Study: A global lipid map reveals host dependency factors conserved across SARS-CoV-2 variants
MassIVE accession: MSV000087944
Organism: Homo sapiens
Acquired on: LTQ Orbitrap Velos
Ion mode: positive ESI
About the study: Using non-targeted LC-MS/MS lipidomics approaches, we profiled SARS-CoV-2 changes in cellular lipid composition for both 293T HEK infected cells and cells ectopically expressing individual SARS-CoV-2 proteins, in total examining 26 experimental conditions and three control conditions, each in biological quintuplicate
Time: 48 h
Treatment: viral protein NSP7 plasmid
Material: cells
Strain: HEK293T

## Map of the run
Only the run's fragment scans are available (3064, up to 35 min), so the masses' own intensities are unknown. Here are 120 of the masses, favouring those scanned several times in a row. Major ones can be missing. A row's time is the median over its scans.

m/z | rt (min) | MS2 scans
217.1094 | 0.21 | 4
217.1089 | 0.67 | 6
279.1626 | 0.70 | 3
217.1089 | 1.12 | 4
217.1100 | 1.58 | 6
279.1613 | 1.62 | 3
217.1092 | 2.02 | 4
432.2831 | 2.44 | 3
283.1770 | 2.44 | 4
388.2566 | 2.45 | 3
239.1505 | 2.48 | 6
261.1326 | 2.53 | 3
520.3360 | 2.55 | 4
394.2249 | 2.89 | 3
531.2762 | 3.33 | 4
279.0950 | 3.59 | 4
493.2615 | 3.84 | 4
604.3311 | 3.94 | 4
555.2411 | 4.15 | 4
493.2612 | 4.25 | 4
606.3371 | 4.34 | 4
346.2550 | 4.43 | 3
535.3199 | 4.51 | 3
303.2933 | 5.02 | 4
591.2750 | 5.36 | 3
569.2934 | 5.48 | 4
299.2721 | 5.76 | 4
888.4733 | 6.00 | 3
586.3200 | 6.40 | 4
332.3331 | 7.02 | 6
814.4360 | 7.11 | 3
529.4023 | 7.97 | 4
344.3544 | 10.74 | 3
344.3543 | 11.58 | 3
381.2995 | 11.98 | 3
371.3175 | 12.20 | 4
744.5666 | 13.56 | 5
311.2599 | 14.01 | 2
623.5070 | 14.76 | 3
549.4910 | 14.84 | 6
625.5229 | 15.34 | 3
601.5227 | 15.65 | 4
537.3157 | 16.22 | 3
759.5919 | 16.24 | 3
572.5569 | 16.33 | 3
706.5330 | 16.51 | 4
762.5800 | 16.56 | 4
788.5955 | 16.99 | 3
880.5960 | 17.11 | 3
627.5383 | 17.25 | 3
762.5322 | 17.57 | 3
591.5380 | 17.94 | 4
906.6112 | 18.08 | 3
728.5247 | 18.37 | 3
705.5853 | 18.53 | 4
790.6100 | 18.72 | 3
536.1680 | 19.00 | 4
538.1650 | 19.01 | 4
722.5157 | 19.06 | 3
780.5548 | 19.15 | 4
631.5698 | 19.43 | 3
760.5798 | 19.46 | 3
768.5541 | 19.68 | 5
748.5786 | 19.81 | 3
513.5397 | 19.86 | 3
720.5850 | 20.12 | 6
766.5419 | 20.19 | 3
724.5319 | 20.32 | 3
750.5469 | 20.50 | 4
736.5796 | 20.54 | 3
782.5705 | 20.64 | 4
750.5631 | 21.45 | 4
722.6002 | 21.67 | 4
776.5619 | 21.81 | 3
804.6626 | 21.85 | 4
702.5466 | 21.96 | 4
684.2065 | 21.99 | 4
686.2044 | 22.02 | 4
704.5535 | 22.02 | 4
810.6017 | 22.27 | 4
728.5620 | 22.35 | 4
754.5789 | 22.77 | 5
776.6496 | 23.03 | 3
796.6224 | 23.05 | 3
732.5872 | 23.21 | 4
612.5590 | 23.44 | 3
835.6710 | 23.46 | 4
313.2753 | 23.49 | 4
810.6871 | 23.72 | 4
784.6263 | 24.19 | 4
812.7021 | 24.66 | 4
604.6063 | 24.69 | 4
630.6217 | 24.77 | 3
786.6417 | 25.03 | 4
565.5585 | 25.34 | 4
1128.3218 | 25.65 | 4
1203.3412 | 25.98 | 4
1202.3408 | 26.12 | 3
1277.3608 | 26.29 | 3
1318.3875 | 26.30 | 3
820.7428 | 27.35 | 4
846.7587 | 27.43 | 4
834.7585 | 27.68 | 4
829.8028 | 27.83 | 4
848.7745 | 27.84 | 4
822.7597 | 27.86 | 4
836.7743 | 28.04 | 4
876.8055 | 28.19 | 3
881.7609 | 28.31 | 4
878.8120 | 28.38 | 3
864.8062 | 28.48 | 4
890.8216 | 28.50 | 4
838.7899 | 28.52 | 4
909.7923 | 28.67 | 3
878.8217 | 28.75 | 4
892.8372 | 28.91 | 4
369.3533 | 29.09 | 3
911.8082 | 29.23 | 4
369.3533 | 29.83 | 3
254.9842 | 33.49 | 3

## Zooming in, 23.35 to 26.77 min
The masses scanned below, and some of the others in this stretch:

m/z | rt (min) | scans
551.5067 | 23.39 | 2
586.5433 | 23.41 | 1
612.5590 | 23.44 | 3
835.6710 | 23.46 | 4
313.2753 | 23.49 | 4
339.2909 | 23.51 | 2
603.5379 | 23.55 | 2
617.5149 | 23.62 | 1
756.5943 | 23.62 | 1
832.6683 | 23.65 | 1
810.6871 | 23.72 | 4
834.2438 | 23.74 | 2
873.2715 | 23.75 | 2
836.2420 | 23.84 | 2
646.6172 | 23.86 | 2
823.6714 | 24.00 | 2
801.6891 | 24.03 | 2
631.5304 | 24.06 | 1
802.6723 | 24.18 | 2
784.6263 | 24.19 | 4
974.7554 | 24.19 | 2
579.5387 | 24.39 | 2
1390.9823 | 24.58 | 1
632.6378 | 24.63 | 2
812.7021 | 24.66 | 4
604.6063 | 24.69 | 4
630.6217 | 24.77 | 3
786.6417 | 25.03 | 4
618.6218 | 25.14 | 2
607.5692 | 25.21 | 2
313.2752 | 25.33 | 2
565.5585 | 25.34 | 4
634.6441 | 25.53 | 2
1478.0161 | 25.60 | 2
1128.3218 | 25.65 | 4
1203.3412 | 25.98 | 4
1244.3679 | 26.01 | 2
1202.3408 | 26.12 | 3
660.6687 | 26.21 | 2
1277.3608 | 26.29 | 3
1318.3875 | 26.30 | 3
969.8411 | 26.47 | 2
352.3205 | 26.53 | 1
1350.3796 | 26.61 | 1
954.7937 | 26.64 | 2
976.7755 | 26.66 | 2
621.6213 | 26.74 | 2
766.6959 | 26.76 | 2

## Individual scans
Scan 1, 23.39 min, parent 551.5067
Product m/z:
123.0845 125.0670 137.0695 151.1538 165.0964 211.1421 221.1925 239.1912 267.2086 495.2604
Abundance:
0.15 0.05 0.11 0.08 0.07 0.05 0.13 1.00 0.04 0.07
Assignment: Ion formula C35H67O4+; adduct and structure open. This scan alone may not settle the call. Some main peaks are unassigned, so the spectrum may be mixed.

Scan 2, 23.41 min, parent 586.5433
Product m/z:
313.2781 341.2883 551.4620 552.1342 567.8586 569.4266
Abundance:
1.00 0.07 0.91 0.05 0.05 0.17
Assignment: Ion formula C35H72NO5+; adduct and structure open. Some main peaks are unassigned, so the spectrum may be mixed.

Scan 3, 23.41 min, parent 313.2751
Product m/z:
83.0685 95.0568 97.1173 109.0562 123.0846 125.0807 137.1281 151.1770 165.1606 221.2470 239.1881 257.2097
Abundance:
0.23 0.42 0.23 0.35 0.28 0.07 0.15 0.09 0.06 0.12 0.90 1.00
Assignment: Ion formula C19H37O3+; adduct and structure open. This scan alone may not settle the call. Some main peaks are unassigned, so the spectrum may be mixed.

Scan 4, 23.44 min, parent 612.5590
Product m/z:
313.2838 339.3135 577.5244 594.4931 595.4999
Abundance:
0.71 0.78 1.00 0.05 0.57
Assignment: Best ion formula, uncertain: C37H74NO5+.

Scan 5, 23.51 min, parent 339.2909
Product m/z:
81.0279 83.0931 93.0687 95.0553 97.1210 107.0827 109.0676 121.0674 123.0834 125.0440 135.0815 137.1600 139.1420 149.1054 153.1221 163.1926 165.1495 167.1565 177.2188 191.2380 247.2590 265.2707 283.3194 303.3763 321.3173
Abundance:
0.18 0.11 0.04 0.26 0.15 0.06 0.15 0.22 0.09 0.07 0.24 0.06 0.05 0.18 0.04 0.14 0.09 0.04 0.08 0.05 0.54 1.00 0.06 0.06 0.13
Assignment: Ion formula C21H39O3+; adduct and structure open. This scan alone may not settle the call. Some main peaks are unassigned, so the spectrum may be mixed.

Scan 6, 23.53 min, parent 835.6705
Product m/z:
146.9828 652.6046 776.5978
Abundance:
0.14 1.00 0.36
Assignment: Lipid SM 42:2;O2 (C47H93N2O6P, [M+Na]+); chains and positions are not fixed.
Peaks: 776.5978 C44H84NNaO6P+; 146.9828 C2H5NaO4P+

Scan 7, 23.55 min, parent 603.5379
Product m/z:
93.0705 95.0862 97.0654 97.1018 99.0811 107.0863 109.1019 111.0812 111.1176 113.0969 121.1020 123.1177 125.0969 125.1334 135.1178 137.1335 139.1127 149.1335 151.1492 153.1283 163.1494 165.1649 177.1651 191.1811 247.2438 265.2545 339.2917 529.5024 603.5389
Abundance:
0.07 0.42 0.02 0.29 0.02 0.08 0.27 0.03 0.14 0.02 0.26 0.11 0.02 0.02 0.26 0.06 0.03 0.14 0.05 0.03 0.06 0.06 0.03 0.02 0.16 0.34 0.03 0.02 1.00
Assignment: Ion formula C39H71O4+; adduct and structure open.
Peaks: 603.5389 C39H71O4+ precursor; 529.5024 C36H65O2+; 339.2917 C21H39O3+; 265.2545 C18H33O+; 247.2438 C18H31+; 191.1811 C14H23+; 177.1651 C13H21+; 165.1649 C12H21+; 163.1494 C12H19+; 153.1283 C10H17O+; 151.1492 C11H19+; 149.1335 C11H17+; 139.1127 C9H15O+; 137.1335 C10H17+; 135.1178 C10H15+; 125.1334 C9H17+; 125.0969 C8H13O+; 123.1177 C9H15+; 121.1020 C9H13+; 113.0969 C7H13O+; 111.1176 C8H15+; 111.0812 C7H11O+; 109.1019 C8H13+; 107.0863 C8H11+; 99.0811 C6H11O+; 97.1018 C7H13+; 97.0654 C6H9O+; 95.0862 C7H11+; 93.0705 C7H9+

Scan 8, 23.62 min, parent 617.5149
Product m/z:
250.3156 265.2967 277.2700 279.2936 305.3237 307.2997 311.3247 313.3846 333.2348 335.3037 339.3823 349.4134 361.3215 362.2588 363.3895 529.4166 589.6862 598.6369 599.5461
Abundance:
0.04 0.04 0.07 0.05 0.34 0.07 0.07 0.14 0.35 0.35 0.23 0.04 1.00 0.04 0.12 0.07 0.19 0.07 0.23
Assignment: Best ion formula, uncertain: C37H70NaO5+. Another ion of the same compound would help confirm this.

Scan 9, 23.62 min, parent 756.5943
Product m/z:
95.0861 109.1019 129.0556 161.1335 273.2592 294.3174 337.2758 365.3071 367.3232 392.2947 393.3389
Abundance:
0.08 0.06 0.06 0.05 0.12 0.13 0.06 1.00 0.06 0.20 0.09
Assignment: Ion formula C43H83NO7P+; adduct and structure open.
Peaks: 393.3389 C25H45O3+; 392.2947 C20H43NO4P+; 367.3232 C23H43O3+; 365.3071 C23H41O3+; 337.2758 C21H37O3+; 294.3174 C20H40N+; 273.2592 C20H33+; 161.1335 C12H17+; 129.0556 C6H9O3+; 109.1019 C8H13+; 95.0861 C7H11+

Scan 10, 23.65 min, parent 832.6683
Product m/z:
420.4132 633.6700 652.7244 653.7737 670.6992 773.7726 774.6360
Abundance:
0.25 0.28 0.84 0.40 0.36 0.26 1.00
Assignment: Best ion formula, uncertain: C48H91NNaO8+. Another ion of the same compound would help confirm this.

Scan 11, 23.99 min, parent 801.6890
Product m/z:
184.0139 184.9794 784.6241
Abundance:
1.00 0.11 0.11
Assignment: Likely formula C46H94N2O6P ([M]+, ion C46H94N2O6P+).

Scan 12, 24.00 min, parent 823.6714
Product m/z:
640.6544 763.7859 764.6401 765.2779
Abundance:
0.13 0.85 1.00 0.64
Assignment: Ion formula C46H93N2NaO6P+; adduct and structure open. This scan alone may not settle the call. Some main peaks are unassigned, so the spectrum may be mixed.

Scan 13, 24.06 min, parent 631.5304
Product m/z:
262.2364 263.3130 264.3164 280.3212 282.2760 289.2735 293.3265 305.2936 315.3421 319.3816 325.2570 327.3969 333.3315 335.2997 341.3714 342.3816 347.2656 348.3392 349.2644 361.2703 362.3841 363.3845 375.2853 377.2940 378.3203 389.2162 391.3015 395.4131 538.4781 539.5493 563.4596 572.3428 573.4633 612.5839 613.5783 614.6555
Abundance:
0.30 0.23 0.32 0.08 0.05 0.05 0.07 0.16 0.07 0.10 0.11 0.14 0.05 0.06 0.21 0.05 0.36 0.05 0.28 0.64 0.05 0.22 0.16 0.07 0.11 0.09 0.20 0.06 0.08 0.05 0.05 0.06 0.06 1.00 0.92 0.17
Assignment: Best ion formula, uncertain: C38H72NaO5+. Another ion of the same compound would help confirm this.

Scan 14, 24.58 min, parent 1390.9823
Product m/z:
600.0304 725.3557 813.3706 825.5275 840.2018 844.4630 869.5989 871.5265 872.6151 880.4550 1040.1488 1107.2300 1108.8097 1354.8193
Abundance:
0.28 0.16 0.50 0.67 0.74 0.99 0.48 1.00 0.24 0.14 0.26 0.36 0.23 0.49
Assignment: Best ion formula, uncertain: C75H142NO17P2+. This scan alone may not settle the call.

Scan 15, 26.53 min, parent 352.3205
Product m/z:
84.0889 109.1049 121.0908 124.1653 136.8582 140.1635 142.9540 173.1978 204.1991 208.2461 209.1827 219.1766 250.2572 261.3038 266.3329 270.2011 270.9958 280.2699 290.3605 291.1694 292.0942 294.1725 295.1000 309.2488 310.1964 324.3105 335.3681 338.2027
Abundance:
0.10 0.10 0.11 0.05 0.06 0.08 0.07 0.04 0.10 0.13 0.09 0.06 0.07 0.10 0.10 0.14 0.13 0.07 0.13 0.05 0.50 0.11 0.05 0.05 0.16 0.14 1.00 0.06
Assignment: Best ion formula, uncertain: C20H43NNaO2+. Another ion of the same compound would help confirm this. Some main peaks are unassigned, so the spectrum may be mixed.

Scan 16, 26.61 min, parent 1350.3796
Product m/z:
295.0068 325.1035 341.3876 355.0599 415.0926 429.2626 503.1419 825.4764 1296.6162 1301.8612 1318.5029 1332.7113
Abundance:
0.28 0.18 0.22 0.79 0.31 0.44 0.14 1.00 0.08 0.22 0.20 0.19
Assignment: Reads as siloxane background ion. This scan alone may not settle the call.

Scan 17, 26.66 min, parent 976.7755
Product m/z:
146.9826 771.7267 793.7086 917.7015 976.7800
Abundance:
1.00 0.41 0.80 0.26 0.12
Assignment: Tentatively the lipid PC 48:2 (C56H108NO8P, [M+Na]+).
Peaks: 976.7800 C56H108NNaO8P+ precursor; 917.7015 C53H99NaO8P+; 146.9826 C2H5NaO4P+

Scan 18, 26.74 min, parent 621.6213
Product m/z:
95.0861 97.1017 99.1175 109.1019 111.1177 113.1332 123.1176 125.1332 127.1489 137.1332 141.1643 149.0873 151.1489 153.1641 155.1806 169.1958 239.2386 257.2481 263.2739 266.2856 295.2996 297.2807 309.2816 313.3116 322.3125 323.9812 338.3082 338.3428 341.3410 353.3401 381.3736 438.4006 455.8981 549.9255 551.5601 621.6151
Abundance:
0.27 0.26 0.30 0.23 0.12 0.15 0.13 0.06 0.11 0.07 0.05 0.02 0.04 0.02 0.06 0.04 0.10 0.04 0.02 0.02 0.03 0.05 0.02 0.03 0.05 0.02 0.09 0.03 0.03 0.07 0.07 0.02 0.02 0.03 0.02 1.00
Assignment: Candidate ion formulas, none certain: C41H81O3+ 0.74. Top candidate: [M+H]+ of C41H80O3. Under C41H81O3+: fragments: 551.5601 C40H71+, 381.3736 C25H49O2+, 313.3116 C20H41O2+, 309.2816 C20H37O2+, 297.2807 C19H37O2+, 263.2739 C19H35+, 257.2481 C16H33O2+, 239.2386 C16H31O+, 169.1958 C12H25+, 155.1806 C11H23+, 153.1641 C11H21+, 151.1489 C11H19+, 141.1643 C10H21+, 137.1332 C10H17+, 127.1489 C9H19+, 125.1332 C9H17+, 123.1176 C9H15+, 113.1332 C8H17+, 111.1177 C8H15+, 109.1019 C8H13+, 99.1175 C7H15+, 97.1017 C7H13+, 95.0861 C7H11+.

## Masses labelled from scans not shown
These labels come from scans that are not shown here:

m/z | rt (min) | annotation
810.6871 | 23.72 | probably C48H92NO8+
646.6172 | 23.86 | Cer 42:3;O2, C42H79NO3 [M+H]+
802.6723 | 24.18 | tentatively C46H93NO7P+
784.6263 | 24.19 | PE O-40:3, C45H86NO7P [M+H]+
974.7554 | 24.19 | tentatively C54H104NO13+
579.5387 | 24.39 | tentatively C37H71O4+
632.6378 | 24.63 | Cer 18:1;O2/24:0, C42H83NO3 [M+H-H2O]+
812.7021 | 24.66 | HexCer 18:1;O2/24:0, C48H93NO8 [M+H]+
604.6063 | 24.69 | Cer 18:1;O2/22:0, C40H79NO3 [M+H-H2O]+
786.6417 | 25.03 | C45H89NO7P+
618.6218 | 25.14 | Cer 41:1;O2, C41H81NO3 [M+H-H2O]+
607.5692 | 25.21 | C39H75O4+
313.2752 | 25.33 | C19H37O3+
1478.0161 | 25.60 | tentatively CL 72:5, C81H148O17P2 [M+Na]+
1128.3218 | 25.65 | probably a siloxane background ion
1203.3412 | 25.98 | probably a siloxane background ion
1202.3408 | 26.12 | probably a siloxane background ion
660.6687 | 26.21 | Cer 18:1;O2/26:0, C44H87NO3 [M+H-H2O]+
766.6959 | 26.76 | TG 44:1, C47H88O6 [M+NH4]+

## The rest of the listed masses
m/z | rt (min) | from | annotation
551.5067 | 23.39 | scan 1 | probably C35H67O4+ (the spectrum may be mixed)
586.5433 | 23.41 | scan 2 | probably C35H72NO5+ (the spectrum may be mixed)
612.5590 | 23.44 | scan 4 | tentatively C37H74NO5+
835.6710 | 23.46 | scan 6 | SM 42:2;O2, C47H93N2O6P [M+Na]+
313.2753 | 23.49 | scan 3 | probably C19H37O3+ (the spectrum may be mixed)
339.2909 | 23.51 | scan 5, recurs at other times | probably C21H39O3+ (the spectrum may be mixed) (perhaps background, or a peak's tail)
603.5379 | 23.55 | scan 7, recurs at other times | C39H71O4+ (perhaps background, or a peak's tail)
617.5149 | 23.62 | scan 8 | tentatively C37H70NaO5+
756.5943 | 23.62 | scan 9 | C43H83NO7P+
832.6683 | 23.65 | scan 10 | tentatively C48H91NNaO8+
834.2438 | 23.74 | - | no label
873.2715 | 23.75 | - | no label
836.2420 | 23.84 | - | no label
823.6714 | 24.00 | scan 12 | probably C46H93N2NaO6P+ (the spectrum may be mixed)
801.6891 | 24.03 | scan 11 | probably C46H94N2O6P [M]+
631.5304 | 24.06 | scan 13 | tentatively C38H72NaO5+
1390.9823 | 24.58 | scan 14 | tentatively C75H142NO17P2+
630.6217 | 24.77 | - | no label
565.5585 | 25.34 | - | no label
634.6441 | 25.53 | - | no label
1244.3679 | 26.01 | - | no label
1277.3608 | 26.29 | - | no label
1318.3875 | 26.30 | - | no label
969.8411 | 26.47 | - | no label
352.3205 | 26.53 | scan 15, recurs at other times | tentatively C20H43NNaO2+ (the spectrum may be mixed) (perhaps background, or a peak's tail)
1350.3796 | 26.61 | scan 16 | probably a siloxane background ion
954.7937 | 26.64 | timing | probably [M+H]+ of the molecule that gives 976.7755 (tentatively PC 48:2)
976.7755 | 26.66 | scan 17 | tentatively PC 48:2, C56H108NO8P [M+Na]+
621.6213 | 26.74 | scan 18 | no label

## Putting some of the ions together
- At 26.66 min, 2 masses probably come from one molecule, tentatively PC 48:2 (C56H108NO8P): 976.7755 [M+Na]+ and 954.7937 [M+H]+.